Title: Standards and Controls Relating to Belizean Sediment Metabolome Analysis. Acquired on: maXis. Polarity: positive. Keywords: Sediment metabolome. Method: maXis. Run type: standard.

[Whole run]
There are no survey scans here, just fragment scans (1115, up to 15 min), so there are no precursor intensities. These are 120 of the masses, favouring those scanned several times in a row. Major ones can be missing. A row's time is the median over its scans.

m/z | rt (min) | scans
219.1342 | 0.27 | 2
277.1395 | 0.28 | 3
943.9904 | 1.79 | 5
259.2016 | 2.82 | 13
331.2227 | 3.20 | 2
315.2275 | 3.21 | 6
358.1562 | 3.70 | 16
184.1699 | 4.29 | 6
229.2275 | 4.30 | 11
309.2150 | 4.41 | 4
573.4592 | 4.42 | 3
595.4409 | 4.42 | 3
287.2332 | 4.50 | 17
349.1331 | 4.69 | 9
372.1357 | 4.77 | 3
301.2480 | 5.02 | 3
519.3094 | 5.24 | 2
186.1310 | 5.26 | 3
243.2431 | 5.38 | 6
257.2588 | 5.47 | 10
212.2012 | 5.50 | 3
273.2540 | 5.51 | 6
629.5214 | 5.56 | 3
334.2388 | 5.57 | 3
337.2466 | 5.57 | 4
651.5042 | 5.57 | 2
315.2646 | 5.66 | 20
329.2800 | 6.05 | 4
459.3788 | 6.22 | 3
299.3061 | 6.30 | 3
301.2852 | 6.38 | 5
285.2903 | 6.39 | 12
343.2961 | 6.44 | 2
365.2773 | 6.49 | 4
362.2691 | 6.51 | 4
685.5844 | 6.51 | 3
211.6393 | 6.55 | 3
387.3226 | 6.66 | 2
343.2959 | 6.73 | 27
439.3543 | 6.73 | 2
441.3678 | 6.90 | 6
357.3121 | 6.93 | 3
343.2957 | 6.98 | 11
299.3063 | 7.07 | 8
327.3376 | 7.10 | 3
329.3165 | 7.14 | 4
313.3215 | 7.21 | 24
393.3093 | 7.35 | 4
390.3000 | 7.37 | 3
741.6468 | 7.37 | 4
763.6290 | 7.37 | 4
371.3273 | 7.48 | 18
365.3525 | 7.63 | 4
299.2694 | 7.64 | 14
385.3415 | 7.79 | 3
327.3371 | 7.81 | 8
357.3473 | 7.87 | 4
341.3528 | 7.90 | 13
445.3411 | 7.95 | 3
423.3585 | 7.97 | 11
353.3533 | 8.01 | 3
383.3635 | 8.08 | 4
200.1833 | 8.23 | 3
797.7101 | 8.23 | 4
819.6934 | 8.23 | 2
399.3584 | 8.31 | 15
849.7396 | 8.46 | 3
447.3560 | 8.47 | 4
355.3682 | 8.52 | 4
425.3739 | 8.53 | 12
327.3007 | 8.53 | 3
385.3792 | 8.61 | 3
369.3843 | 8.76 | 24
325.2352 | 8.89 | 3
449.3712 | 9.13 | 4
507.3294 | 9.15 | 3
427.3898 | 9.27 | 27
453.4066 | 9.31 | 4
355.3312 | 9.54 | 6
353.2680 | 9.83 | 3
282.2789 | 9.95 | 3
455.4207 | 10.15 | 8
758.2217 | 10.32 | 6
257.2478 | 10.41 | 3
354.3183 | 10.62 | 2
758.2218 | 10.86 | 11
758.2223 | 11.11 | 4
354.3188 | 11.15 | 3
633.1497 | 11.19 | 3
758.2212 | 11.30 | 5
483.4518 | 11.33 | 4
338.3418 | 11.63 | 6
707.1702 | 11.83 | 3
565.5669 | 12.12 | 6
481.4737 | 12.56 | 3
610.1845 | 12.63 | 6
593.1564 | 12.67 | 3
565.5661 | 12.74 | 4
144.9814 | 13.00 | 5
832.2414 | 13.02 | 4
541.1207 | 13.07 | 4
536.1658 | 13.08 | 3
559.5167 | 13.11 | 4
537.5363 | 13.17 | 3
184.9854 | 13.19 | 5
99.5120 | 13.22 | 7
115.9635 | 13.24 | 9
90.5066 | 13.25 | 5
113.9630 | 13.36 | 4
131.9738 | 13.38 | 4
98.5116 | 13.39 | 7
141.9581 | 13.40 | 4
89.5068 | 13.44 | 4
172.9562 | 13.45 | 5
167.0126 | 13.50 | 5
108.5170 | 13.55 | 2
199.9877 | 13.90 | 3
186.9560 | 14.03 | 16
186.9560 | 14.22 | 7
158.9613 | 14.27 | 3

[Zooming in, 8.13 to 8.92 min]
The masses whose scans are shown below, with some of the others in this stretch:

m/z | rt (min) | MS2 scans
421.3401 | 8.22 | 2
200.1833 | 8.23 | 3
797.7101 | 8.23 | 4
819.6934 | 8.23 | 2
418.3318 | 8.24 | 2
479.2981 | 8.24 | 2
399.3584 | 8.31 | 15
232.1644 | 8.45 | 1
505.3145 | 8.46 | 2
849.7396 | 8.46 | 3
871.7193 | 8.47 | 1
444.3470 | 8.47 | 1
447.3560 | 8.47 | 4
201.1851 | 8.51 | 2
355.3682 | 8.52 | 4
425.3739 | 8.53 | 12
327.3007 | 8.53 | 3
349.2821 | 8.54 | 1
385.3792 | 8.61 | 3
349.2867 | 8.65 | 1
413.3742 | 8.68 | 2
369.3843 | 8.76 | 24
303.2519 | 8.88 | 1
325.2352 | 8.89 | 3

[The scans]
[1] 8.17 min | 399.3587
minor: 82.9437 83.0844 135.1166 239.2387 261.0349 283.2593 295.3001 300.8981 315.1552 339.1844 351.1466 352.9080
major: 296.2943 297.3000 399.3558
Ion formula probably C23H47N2O3+. Another ion of the same compound would help confirm this.

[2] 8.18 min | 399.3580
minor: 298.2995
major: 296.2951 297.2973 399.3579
Ion formula probably C23H47N2O3+. Another ion of the same compound would help confirm this.

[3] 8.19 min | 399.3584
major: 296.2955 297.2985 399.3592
Ion formula probably C23H47N2O3+. Another ion of the same compound would help confirm this.

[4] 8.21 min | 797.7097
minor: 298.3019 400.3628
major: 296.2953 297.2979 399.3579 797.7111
Composition C46H93N4O6+; not identified further.

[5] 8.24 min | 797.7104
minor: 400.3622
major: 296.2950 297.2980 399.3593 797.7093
Composition C46H93N4O6+; not identified further.

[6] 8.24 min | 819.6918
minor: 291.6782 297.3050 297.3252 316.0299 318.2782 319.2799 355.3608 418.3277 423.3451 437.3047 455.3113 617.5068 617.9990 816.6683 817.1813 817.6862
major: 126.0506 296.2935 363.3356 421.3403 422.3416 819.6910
Tentatively pendecamaine, CCCCCCCCCCCCCCCC(=O)NCCC[N+](C)(C)CC(=O)[O-] or a related isomer (C23H46N2O3, [2M+Na]+). Another ion of the same compound would help confirm this. (p = 0.68).
Assigned peaks:
  617.5068 = C37H70NaO5+
  363.3356 = C23H43N2O+
  318.2782 = C21H36NO+
  297.3252 = C19H41N2+
  296.2935 = C19H38NO+

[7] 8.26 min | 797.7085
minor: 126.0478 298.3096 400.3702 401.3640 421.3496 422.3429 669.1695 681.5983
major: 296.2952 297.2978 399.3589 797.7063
Elutes with scan 6, and the two masses fit one molecule, C23H46N2O3, as [2M+Na]+ there and [2M+H]+ here. That would make the ion C46H93N4O6+.

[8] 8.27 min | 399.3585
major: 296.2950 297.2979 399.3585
Comes out with scan 6, and together they fit one molecule, C23H46N2O3, as [2M+Na]+ there and [M+H]+ here. So this ion is probably C23H47N2O3+.

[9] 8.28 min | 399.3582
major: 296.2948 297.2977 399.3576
Elutes with scan 6, and the two masses fit one molecule, C23H46N2O3, as [2M+Na]+ there and [M+H]+ here. That would make the ion C23H47N2O3+.

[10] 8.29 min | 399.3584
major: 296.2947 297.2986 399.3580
Appears at about the same time as scan 6, and together they fit one molecule, C23H46N2O3, as [2M+Na]+ there and [M+H]+ here. So this ion is probably C23H47N2O3+.

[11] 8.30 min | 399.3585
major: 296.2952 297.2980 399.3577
Comes out with scan 6, and the two masses fit one molecule, C23H46N2O3, as [2M+Na]+ there and [M+H]+ here. So this ion is probably C23H47N2O3+.

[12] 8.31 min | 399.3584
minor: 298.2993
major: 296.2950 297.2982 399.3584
Appears at about the same time as scan 6, and together they fit one molecule, C23H46N2O3, as [2M+Na]+ there and [M+H]+ here. The ion is then C23H47N2O3+.

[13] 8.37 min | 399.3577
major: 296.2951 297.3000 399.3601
Appears at about the same time as scan 6, and together they fit one molecule, C23H46N2O3, as [2M+Na]+ there and [M+H]+ here. That would make the ion C23H47N2O3+.

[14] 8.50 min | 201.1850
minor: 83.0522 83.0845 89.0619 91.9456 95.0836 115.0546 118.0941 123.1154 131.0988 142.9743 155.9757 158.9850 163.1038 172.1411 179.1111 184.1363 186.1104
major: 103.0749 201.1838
Unassigned.

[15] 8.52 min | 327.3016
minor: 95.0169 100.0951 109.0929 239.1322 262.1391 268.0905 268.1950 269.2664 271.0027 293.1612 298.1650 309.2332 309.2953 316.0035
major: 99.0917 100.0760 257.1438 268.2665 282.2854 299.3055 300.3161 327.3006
Mass differences fit CO to 299.3055.

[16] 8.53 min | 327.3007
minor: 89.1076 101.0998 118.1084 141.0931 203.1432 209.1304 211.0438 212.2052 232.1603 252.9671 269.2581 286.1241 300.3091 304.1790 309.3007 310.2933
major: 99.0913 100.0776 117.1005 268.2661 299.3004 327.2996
Ion formula probably C19H39N2O2+.

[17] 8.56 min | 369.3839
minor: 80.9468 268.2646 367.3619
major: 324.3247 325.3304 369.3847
Formula candidates: C23H49N2O+ 0.33. Mass differences fit C2H7N to 324.3247.

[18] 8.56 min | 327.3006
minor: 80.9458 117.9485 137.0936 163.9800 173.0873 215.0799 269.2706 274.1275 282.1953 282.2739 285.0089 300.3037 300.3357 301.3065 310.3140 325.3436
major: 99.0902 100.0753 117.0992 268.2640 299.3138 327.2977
Ion formula probably C19H39N2O2+.

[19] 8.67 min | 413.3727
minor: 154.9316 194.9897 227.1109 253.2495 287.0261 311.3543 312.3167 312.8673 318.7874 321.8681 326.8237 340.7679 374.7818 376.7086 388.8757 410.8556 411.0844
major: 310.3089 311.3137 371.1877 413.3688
Ion formula probably C24H49N2O3+. (p = 0.81).
Assigned peaks:
  413.3688 = C24H49N2O3+ (precursor)
  310.3089 = C20H40NO+

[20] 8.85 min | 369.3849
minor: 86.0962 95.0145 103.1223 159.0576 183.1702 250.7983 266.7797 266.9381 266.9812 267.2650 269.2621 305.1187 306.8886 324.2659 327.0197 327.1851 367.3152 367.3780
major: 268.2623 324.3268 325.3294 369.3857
Mass differences fit C2H7N to 324.3268.

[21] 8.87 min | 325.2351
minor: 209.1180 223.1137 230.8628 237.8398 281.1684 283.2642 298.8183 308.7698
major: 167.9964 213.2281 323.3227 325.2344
Composition C17H34NaO4+; not identified further. Another ion of the same compound would help confirm this.

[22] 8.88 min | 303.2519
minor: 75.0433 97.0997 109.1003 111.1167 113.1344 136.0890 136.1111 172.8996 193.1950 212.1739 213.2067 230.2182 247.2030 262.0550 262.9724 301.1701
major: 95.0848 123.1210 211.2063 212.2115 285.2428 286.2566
Composition C17H35O4+; not identified further.

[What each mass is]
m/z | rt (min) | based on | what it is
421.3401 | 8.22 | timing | probably [M+Na]+ of the molecule that gives 819.6934 (tentatively pendecamaine or an isomer), usually a lab contaminant
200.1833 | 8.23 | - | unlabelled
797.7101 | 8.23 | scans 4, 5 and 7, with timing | probably [2M+H]+ of the molecule that gives 819.6934 (tentatively pendecamaine or an isomer), usually a lab contaminant
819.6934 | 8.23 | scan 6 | tentatively pendecamaine or an isomer, C23H46N2O3 [2M+Na]+, usually a lab contaminant
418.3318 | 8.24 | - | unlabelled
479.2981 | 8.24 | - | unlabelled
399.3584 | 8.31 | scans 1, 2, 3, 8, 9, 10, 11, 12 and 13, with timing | probably [M+H]+ of the molecule that gives 819.6934 (tentatively pendecamaine or an isomer), usually a lab contaminant
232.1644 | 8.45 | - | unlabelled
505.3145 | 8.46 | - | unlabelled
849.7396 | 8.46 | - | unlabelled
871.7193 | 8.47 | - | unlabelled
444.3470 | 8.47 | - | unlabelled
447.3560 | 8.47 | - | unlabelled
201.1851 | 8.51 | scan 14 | unlabelled
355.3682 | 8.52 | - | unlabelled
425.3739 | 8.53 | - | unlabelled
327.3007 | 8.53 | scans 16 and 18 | tentatively C19H39N2O2+
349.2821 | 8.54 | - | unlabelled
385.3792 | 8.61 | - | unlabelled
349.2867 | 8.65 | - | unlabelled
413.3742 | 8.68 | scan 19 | tentatively C24H49N2O3+
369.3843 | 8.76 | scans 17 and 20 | unlabelled
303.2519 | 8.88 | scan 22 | probably C17H35O4+
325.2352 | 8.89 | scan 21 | probably C17H34NaO4+

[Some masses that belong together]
- At 8.23 min, 4 masses probably come from one molecule, tentatively pendecamaine or an isomer (C23H46N2O3), usually a lab contaminant: 819.6934 [2M+Na]+, 399.3584 [M+H]+, 421.3401 [M+Na]+ and 797.7101 [2M+H]+.